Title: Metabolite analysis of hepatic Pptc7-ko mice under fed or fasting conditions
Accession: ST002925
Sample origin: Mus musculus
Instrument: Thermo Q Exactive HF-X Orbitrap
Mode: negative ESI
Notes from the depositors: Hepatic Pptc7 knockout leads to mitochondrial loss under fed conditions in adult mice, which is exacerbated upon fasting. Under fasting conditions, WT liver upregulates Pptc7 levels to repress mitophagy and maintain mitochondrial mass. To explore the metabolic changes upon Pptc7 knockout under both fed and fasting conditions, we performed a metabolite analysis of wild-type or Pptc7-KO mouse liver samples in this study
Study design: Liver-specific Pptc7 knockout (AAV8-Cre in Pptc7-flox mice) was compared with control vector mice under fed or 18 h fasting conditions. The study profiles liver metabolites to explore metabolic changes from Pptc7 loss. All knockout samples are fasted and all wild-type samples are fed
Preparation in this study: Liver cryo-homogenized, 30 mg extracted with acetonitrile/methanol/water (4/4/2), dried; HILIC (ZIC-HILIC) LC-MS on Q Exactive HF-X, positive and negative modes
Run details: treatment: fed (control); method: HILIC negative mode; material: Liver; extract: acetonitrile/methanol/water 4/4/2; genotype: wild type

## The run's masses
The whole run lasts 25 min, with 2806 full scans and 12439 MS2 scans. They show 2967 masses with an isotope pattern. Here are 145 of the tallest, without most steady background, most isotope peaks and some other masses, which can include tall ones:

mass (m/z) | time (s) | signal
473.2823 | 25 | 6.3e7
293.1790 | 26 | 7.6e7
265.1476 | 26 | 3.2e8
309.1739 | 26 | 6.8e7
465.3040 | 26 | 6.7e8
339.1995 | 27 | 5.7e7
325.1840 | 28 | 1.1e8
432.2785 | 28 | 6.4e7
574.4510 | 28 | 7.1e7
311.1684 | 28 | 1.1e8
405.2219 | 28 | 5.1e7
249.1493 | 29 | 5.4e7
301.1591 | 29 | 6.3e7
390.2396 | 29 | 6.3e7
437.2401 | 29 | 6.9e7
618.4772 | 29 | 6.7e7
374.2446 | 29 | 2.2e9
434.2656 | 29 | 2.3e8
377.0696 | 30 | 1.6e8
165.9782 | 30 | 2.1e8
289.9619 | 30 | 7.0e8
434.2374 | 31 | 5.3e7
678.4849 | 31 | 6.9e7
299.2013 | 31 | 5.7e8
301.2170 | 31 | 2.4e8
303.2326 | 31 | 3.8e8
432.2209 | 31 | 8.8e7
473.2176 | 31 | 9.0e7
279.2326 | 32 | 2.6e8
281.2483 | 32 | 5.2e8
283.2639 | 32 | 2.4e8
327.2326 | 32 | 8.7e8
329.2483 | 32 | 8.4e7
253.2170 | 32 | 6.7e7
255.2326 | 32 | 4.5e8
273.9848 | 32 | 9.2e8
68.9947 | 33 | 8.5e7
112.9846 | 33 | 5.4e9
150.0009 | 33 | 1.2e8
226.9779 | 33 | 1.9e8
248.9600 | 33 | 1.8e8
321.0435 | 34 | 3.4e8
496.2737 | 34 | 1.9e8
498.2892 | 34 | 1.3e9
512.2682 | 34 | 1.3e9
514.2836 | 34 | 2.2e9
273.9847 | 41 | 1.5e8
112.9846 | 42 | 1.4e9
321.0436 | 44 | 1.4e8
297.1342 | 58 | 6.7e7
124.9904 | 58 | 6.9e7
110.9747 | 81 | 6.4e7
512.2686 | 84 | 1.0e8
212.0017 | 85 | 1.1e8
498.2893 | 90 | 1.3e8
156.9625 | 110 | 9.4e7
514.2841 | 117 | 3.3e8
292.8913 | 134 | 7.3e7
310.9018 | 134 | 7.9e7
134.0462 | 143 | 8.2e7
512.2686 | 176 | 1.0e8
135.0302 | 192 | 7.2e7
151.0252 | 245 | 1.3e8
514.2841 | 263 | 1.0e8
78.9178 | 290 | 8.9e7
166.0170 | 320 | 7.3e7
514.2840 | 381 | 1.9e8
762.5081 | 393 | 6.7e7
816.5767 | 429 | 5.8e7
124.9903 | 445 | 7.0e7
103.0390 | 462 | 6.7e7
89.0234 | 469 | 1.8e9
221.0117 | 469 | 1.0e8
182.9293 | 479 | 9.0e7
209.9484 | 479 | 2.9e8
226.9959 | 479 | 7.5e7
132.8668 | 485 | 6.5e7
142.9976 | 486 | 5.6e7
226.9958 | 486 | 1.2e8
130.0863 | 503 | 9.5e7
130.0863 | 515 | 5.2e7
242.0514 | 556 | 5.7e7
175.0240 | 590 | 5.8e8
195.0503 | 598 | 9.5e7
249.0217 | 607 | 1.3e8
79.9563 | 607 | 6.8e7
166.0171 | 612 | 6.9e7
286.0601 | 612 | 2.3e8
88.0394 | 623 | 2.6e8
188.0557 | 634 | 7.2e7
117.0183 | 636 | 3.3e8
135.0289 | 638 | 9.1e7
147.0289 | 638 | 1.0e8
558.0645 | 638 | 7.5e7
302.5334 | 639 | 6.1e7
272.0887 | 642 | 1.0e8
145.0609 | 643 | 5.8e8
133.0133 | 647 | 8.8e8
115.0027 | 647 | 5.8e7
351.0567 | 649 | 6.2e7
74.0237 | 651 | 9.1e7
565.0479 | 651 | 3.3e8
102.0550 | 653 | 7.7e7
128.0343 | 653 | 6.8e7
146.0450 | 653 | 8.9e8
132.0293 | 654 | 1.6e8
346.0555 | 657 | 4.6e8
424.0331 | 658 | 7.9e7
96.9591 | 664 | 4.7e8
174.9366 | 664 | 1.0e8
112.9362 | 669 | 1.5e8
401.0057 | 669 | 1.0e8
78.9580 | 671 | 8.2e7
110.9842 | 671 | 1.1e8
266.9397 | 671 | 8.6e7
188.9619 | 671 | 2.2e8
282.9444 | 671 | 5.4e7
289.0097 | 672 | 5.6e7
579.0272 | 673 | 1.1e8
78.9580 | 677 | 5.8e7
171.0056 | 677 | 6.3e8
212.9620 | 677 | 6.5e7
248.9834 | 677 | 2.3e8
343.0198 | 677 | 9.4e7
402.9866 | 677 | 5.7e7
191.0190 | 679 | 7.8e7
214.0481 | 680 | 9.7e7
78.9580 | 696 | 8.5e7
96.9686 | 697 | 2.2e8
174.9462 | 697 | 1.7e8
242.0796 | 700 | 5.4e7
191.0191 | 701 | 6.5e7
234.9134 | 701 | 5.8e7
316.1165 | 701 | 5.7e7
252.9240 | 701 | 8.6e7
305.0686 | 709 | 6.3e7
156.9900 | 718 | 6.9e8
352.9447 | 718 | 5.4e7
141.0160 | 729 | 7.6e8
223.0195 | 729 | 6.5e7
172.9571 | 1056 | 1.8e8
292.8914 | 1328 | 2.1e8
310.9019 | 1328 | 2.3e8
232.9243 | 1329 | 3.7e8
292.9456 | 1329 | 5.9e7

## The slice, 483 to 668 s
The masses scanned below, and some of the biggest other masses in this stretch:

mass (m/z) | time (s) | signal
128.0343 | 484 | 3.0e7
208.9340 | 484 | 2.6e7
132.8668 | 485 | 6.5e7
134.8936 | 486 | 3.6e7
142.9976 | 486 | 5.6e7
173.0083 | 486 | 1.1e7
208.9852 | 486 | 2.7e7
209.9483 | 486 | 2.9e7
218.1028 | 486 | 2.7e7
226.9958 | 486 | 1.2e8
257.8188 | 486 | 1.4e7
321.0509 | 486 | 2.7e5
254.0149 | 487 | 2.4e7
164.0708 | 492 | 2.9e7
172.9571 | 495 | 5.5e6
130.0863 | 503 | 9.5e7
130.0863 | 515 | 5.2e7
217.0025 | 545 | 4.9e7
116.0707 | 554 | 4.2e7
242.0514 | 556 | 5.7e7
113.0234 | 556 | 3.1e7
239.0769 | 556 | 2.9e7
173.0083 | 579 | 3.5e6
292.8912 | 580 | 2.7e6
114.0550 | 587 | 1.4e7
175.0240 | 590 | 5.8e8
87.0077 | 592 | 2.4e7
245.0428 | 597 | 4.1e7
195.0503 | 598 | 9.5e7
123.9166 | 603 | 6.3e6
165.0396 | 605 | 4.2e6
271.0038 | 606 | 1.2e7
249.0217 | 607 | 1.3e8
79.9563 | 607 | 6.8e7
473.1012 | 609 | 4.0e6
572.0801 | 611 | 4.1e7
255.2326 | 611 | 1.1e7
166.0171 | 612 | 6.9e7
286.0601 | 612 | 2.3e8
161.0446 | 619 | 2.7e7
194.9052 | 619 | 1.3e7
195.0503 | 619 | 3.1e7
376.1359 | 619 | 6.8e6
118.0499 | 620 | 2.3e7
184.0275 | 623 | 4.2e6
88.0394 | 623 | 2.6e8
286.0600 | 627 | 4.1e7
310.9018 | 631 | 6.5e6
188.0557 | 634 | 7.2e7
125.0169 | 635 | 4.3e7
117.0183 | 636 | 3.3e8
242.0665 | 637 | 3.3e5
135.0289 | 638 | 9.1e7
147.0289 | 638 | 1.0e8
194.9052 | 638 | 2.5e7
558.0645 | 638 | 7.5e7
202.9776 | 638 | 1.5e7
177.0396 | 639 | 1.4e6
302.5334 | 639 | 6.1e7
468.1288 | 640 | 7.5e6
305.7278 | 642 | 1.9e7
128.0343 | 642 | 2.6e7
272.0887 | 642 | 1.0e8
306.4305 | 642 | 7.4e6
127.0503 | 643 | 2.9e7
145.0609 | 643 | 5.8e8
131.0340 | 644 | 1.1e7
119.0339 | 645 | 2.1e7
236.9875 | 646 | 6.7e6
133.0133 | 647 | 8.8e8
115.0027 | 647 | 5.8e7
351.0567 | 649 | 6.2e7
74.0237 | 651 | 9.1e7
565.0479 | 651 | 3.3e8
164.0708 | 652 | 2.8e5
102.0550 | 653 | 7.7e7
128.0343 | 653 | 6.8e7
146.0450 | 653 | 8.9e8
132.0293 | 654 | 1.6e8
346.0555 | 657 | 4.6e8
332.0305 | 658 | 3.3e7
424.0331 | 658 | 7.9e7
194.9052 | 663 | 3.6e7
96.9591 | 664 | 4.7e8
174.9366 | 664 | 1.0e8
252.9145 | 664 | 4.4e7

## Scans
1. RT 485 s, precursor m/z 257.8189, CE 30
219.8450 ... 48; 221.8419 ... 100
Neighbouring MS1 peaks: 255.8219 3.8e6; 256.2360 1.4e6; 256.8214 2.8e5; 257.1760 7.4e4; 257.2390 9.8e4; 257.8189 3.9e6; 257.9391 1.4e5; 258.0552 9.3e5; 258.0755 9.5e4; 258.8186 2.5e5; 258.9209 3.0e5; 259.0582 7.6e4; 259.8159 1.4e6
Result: Reads as inorganic or metal-containing ion. Confidence 0.80.

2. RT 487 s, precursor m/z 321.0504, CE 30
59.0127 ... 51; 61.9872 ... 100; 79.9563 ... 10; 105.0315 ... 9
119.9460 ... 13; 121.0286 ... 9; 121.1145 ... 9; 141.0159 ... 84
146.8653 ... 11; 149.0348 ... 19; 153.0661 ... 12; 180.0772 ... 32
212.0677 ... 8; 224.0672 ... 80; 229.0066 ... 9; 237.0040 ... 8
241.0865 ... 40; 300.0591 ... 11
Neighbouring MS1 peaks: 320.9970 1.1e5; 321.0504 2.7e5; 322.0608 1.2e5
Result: No formula scored well. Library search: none.

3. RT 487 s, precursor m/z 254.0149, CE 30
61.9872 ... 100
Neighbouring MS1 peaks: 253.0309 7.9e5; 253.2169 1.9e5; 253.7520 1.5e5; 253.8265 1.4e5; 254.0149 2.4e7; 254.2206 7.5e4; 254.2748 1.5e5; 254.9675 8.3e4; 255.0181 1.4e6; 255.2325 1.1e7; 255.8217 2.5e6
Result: Formula candidates: C7H12NO5S2-, score 0.14. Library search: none.

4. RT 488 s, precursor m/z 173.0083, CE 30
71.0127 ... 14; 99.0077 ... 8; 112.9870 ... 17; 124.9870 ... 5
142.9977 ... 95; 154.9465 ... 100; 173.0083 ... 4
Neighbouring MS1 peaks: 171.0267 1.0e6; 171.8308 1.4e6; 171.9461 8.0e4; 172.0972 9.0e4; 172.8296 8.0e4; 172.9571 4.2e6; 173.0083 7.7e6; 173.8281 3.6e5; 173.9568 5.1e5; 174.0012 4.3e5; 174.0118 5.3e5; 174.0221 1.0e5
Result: Composition C6H5O6-; not identified further. Confidence 1.00. Likely class: Lactones.
Peaks: m/z 71.0127 C3H3O2- (loss of C3H2O4); m/z 99.0077 C4H3O3- (loss of C2H2O3); m/z 112.9870 C4HO4- (loss of C2H4O2); m/z 142.9977 C5H3O5- (loss of CH2O); m/z 173.0083 C6H5O6- precursor

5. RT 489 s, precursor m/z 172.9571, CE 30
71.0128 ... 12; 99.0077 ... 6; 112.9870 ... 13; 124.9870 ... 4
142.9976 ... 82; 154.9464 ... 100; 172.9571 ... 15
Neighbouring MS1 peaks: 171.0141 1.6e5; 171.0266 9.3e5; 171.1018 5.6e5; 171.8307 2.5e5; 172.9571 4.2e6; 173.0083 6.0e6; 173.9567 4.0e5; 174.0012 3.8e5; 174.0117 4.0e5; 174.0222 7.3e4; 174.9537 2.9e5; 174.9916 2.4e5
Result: Reads as inorganic or metal-containing ion. Confidence 0.80. The spectrum may be mixed.

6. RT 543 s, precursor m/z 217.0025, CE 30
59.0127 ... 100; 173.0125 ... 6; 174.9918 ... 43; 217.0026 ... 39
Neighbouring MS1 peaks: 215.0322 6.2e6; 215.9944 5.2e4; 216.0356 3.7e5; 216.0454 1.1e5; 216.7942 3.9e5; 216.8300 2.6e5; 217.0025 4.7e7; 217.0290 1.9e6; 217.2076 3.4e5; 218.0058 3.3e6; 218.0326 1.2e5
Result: Losses from the precursor: C2H2O to 174.9918. Formula candidates: C4H11O6P2-, score 0.16. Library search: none.

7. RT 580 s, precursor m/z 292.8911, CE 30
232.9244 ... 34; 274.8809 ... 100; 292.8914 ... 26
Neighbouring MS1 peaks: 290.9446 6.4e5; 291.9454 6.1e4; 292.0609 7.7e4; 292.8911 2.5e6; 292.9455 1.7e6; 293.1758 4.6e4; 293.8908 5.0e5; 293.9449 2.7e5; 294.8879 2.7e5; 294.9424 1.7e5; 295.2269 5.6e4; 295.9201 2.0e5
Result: Reads as inorganic or metal-containing ion. This scan alone may not settle the call. Confidence 0.78.

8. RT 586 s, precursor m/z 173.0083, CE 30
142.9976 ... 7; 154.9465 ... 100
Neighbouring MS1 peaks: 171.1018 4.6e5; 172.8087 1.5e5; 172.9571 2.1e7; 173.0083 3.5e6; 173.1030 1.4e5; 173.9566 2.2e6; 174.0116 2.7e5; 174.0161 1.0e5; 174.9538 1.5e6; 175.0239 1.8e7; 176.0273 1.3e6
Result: Composition C6H5O6-; not identified further. This scan alone may not settle the call. Some main peaks are unassigned, so the spectrum may be mixed. The spectrum may be mixed.

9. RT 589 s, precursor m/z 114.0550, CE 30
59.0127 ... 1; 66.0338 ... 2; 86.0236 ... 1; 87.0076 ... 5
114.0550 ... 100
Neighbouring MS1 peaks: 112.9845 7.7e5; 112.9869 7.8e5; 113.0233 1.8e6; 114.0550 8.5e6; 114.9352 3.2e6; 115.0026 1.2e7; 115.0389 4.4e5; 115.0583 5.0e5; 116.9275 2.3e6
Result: Likely formula C5H9NO2 ([M-H]-, ion C5H8NO2-).

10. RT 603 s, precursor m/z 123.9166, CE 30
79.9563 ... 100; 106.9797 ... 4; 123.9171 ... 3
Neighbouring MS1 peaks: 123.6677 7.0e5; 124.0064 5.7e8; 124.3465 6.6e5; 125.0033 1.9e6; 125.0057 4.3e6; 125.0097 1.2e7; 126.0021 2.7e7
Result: Reads as inorganic or metal-containing ion. Confidence 0.80. The spectrum may be mixed.

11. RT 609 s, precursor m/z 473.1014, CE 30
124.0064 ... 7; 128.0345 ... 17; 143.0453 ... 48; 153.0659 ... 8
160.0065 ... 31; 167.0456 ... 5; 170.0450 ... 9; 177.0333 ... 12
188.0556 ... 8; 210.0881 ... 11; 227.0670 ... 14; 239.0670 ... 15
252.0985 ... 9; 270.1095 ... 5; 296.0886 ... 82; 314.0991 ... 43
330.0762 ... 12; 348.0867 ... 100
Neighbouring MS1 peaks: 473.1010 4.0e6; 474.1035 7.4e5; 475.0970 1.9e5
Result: No formula scored well. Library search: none.

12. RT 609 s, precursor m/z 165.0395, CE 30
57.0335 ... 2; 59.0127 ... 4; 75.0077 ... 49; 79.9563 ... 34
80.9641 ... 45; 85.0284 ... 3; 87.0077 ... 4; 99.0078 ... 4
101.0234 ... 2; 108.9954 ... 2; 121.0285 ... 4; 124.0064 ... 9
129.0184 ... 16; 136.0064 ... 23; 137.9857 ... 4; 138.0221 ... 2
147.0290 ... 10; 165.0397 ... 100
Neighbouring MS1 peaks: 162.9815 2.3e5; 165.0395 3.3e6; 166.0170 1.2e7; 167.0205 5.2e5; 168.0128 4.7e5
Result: Tentative composition C5H9O6-.

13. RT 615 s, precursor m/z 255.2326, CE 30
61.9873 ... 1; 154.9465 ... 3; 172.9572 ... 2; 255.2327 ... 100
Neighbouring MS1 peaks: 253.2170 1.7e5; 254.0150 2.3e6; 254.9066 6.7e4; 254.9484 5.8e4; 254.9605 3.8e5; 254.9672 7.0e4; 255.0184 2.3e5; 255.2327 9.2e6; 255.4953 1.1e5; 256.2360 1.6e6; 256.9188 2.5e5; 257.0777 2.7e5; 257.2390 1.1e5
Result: Composition C16H31O2-; not identified further.

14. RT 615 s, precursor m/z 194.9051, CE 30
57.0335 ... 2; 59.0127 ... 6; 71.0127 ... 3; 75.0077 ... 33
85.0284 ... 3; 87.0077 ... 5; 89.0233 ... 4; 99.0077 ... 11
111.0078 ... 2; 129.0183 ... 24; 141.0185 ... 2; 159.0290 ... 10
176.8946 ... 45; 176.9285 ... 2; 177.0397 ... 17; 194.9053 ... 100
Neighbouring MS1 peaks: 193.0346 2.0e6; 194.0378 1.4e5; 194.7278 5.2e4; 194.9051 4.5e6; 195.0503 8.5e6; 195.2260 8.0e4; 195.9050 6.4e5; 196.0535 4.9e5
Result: Losses from the precursor: H2O to 176.8946. No formula scored well. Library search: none. The spectrum may be mixed.

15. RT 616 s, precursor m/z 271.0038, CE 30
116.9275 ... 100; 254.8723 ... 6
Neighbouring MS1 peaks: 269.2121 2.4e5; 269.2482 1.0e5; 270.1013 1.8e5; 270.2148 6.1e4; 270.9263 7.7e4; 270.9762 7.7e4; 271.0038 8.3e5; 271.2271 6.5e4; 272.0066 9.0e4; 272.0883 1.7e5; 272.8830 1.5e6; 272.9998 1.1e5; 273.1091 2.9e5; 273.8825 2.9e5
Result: Reads as inorganic or metal-containing ion. Confidence 0.80.

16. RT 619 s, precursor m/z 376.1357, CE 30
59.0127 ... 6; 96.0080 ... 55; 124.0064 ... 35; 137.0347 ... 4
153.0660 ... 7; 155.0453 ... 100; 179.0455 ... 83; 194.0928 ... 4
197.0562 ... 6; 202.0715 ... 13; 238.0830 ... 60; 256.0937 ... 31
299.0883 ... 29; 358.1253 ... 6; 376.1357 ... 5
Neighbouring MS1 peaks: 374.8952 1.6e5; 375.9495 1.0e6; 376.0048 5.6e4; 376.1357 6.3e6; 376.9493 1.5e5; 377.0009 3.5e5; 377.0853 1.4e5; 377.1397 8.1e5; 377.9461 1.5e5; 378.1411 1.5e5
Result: Likely formula C13H21N3O7 ([M+HCOO]-, ion C14H22N3O9-). This ion alone may not settle the call. Confidence 0.86.
Peaks: m/z 59.0127 C2H3O2-; m/z 96.0080 C4H2NO2-; m/z 153.0660 C7H9N2O2-; m/z 155.0453 C6H7N2O3-; m/z 179.0455 C8H7N2O3- (loss of C6H15NO6); m/z 197.0562 C8H9N2O4- (loss of C6H13NO5); m/z 202.0715 C8H12NO5- (loss of C6H10N2O4); m/z 238.0830 C12H14O5-•; m/z 256.0937 C12H16O6-•; m/z 376.1357 C14H22N3O9- precursor

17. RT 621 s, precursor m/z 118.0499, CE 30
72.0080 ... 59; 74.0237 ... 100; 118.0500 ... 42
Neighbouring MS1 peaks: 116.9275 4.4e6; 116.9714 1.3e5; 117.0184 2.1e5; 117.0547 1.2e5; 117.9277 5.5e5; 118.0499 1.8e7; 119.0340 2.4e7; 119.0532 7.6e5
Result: Losses from the precursor: C2H6O to 72.0080. No formula scored well. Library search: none.

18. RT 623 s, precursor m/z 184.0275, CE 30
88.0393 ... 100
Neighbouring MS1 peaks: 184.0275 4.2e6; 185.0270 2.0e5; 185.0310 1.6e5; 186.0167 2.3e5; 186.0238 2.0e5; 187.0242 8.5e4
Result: Formula candidates: C4H10NO5S-, score 0.77. If right, neutral C4H11NO5S, [M-H]-. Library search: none.

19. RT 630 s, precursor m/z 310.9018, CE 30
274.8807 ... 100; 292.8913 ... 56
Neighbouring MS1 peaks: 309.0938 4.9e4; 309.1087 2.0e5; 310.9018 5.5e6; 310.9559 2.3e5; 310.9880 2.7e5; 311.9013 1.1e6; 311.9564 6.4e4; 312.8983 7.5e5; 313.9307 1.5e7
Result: Formula candidates: C5H5Cl2O9S-, score 0.11. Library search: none.

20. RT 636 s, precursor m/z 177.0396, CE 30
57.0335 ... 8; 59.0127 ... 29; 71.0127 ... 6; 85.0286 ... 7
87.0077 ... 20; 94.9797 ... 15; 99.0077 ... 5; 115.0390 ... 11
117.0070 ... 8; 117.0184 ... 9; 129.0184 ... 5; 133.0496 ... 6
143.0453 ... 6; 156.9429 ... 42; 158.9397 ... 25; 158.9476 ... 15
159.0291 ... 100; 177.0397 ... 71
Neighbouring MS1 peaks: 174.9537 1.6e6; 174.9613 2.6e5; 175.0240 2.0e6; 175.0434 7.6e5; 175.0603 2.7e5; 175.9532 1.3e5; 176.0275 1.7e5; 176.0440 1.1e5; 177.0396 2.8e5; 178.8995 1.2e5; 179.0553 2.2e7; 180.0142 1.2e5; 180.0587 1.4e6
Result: Tentative composition C6H9O6-. This ion alone may not settle the call. Confidence 0.87.
Peaks: m/z 57.0335 C3H5O- (loss of C3H4O5); m/z 59.0127 C2H3O2- (loss of C4H6O4); m/z 71.0127 C3H3O2- (loss of C3H6O4); m/z 85.0286 C4H5O2- (loss of C2H4O4); m/z 87.0077 C3H3O3- (loss of C3H6O3); m/z 99.0077 C4H3O3- (loss of C2H6O3); m/z 115.0390 C5H7O3- (loss of CH2O3); m/z 117.0184 C4H5O4- (loss of C2H4O2); m/z 129.0184 C5H5O4- (loss of CH4O2); m/z 133.0496 C5H9O4- (loss of CO2); m/z 159.0291 C6H7O5- (loss of H2O); m/z 177.0397 C6H9O6- precursor

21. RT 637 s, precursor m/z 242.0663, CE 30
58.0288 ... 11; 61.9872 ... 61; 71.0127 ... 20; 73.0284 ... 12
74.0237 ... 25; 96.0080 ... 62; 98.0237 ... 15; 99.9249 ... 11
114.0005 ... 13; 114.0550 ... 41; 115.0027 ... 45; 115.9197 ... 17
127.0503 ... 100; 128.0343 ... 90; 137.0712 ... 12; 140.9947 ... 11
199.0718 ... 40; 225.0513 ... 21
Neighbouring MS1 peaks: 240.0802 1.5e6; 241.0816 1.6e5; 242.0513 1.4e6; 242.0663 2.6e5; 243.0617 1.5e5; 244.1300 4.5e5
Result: Tentative composition C10H12NO6-. Confidence 0.52. The spectrum may be mixed.
Peaks: m/z 58.0288 C2H4NO- (loss of C8H8O5); m/z 71.0127 C3H3O2- (loss of C7H9NO4); m/z 73.0284 C3H5O2- (loss of C7H7NO4); m/z 74.0237 C2H4NO2- (loss of C8H8O4); m/z 96.0080 C4H2NO2- (loss of C6H10O4); m/z 98.0237 C4H4NO2- (loss of C6H8O4); m/z 114.0550 C5H8NO2- (loss of C5H4O4); m/z 115.0027 C4H3O4- (loss of C6H9NO2); m/z 128.0343 C5H6NO3- (loss of C5H6O3)

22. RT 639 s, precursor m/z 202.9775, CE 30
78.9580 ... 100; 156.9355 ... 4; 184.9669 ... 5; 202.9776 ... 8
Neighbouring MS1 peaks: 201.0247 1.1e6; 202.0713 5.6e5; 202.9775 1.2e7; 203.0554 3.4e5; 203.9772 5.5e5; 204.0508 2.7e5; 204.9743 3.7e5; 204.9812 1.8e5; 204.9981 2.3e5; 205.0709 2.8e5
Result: Reads as inorganic or metal-containing ion. Confidence 0.65.

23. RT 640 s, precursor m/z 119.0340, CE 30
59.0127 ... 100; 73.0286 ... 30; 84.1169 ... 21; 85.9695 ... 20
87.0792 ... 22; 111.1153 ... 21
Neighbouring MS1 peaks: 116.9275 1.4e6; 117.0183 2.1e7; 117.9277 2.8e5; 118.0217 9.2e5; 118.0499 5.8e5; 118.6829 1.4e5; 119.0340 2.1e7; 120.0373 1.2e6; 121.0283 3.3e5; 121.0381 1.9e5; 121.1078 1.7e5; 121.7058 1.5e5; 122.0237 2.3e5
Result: Possibly a dimer of the ion at 59.0127. Losses from the precursor: CH2O2 to 73.0286, C2H4O2 to 59.0127. No formula scored well. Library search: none.

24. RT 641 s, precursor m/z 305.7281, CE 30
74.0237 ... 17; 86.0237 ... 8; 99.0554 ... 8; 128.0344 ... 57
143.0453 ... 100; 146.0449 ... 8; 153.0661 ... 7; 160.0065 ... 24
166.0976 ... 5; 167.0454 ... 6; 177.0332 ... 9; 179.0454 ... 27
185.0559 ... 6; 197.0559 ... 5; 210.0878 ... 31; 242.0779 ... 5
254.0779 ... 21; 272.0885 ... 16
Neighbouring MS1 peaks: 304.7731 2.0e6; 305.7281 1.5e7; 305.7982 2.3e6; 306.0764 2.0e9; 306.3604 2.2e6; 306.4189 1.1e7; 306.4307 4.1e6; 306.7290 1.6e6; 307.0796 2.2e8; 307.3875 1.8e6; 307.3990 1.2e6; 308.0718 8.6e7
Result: No formula scored well. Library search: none. The spectrum may be mixed.

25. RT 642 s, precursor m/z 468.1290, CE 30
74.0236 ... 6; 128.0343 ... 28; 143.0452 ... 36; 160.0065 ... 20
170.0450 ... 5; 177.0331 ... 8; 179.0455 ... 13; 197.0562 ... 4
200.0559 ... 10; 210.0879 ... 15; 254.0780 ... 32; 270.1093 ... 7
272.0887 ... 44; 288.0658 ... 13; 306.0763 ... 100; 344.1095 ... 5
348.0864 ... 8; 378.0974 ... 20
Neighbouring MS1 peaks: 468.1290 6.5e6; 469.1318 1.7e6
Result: Likely formula C16H27N3O11S ([M-H]-, ion C16H26N3O11S-). Confidence 0.85. Likely class: Carboxylic acids and derivatives.
Peaks: m/z 74.0236 C2H4NO2-; m/z 128.0343 C5H6NO3-; m/z 143.0452 C5H7N2O3-; m/z 160.0065 C5H6NO3S-; m/z 170.0450 C7H8NO4-; m/z 179.0455 C8H7N2O3-; m/z 197.0562 C8H9N2O4-; m/z 200.0559 C8H10NO5-; m/z 210.0879 C9H12N3O3-; m/z 254.0780 C12H14O6-•; m/z 272.0887 C12H16O7-•; m/z 288.0658 C6H14N3O10- (loss of C10H12OS); m/z 306.0763 C6H16N3O11- (loss of C10H10S); m/z 344.1095 C10H22N3O8S- (loss of C6H4O3); m/z 378.0974 C15H22O9S-•

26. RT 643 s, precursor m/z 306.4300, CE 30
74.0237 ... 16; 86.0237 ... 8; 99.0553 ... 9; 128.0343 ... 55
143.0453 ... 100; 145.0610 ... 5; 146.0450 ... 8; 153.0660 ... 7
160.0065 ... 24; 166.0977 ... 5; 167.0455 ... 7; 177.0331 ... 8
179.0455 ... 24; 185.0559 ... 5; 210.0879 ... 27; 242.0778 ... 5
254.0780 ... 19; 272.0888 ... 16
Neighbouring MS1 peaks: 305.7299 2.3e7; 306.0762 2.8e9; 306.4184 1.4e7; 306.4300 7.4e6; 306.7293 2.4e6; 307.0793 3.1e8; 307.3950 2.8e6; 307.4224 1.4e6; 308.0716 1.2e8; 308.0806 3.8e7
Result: No formula scored well. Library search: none. The spectrum may be mixed.

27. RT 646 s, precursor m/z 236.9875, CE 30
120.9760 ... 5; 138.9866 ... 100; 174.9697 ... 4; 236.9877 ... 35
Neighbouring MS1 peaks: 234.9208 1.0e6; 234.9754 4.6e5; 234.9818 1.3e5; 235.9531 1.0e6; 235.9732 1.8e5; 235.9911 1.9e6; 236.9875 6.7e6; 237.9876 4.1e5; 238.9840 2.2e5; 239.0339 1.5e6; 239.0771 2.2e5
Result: Reads as inorganic or metal-containing ion. Confidence 0.80.

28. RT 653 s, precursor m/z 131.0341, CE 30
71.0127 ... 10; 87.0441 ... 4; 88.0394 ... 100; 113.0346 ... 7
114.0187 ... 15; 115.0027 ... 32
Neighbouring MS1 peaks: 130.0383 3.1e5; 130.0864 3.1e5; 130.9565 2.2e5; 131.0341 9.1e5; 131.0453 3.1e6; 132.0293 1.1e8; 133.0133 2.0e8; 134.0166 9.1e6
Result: Composition C5H7O4-; not identified further. Some main peaks are unassigned, so the spectrum may be mixed. The spectrum may be mixed.

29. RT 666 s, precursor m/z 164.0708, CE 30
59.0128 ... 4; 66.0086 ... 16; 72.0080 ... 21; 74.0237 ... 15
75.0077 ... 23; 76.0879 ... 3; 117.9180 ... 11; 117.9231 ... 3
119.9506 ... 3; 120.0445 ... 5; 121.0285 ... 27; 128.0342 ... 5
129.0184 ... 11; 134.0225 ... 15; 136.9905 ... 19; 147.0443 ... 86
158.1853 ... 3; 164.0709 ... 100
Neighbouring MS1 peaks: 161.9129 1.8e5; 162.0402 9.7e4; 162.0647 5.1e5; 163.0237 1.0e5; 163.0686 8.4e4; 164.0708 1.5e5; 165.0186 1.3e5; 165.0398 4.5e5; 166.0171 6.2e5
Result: Likely formula C9H11NO2 ([M-H]-, ion C9H10NO2-). Confidence 0.87.
Peaks: m/z 59.0128 C2H3O2- (loss of C7H7N); m/z 72.0080 C2H2NO2- (loss of C7H8); m/z 74.0237 C2H4NO2- (loss of C7H6); m/z 120.0445 C7H6NO- (loss of C2H4O); m/z 121.0285 C7H5O2- (loss of C2H5N); m/z 147.0443 C9H7O2- (loss of NH3); m/z 164.0709 C9H10NO2- precursor
Candidates for C9H11NO2 [M-H]-, with the chance of each: Phenylalanine, NC(Cc1ccccc1)C(=O)O, p=0.23; other, p=0.77

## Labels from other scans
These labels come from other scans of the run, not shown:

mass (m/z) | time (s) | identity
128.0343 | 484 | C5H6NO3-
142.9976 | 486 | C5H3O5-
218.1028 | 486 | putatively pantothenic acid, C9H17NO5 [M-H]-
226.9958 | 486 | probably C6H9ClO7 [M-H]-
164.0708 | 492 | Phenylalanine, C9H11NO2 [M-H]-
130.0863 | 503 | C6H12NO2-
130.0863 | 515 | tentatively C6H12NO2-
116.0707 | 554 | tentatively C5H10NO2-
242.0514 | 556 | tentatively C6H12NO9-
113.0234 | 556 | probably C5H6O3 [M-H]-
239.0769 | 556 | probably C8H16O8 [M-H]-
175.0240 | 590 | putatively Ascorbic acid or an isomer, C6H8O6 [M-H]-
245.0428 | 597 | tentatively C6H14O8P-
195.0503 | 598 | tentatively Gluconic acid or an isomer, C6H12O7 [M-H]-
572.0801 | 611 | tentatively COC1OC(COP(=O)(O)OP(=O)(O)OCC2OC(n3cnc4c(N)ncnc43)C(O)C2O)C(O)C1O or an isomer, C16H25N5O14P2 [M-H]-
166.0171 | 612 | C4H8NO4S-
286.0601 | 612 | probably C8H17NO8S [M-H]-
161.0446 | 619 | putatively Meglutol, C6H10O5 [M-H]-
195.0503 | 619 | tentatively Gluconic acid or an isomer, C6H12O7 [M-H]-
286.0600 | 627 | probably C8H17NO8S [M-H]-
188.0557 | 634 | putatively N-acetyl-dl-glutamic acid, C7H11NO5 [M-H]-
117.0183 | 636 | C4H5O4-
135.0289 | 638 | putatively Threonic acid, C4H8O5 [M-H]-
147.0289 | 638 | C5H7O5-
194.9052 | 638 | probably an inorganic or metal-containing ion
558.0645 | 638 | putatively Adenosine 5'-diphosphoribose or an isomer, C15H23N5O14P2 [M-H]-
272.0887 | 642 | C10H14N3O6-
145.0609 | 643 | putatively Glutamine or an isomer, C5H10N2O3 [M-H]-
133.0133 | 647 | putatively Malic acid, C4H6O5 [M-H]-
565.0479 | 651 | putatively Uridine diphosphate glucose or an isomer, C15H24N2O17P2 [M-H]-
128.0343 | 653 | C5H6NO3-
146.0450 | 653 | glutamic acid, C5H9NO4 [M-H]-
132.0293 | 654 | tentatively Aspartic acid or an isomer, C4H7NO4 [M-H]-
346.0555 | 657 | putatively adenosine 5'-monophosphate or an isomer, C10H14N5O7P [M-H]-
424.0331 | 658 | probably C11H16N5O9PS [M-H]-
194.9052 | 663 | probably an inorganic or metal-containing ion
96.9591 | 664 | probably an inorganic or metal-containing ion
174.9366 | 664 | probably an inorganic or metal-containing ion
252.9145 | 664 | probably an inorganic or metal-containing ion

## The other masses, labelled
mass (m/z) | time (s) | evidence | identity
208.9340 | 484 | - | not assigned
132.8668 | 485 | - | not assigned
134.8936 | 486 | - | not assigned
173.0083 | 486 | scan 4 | C6H5O6-
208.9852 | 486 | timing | probably [M-H-H2O]- of the molecule that gives 226.9958 (C6H9ClO7)
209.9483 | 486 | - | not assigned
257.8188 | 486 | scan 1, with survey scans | probably an isotope peak of 255.8217
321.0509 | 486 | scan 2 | not assigned
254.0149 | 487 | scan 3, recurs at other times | not assigned (perhaps background, or a peak's tail)
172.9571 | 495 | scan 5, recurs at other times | probably an inorganic or metal-containing ion (perhaps background, or a peak's tail)
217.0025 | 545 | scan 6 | not assigned
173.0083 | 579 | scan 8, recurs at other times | probably C6H5O6- (the spectrum may be mixed) (perhaps background, or a peak's tail)
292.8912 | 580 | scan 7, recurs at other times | probably an inorganic or metal-containing ion (perhaps background, or a peak's tail)
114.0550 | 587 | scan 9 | probably C5H9NO2 [M-H]-
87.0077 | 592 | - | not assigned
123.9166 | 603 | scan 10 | probably an inorganic or metal-containing ion
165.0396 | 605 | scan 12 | tentatively C5H9O6-
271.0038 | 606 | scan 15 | probably an inorganic or metal-containing ion
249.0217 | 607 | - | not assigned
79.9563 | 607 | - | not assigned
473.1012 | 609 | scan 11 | not assigned
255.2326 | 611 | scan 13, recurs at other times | probably C16H31O2- (perhaps background, or a peak's tail)
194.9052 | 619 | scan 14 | not assigned
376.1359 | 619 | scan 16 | probably C13H21N3O7 [M+HCOO]-
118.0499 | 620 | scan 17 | not assigned
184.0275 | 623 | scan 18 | not assigned
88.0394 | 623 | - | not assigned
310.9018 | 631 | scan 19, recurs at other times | not assigned (perhaps background, or a peak's tail)
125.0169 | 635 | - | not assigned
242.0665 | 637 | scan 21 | tentatively C10H12NO6- (the spectrum may be mixed)
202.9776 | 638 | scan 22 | probably an inorganic or metal-containing ion
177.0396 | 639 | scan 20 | tentatively C6H9O6-
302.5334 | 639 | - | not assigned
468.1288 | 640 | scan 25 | probably C16H27N3O11S [M-H]-
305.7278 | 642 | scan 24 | not assigned
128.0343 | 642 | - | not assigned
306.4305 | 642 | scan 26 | not assigned
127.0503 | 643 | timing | probably [M-H-H2O]- of the molecule that gives 145.0609 (putatively Glutamine or an isomer)
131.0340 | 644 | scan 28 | probably C5H7O4- (the spectrum may be mixed)
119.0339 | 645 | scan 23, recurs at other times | not assigned (perhaps background, or a peak's tail)
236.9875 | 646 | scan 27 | probably an inorganic or metal-containing ion
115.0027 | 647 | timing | probably [M-H-H2O]- of the molecule that gives 133.0133 (putatively Malic acid)
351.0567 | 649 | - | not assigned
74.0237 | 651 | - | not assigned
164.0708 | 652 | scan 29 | probably C9H11NO2 [M-H]-
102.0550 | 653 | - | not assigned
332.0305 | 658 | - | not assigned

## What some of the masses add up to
- At 486 s, 2 masses probably come from one molecule, C6H9ClO7: 226.9958 [M-H]- and 208.9852 [M-H-H2O]-.
- At 643 s, 2 masses probably come from one molecule, putatively Glutamine or an isomer (C5H10N2O3): 145.0609 [M-H]- and 127.0503 [M-H-H2O]-.
- At 647 s, 2 masses probably come from one molecule, putatively Malic acid (C4H6O5): 133.0133 [M-H]- and 115.0027 [M-H-H2O]-.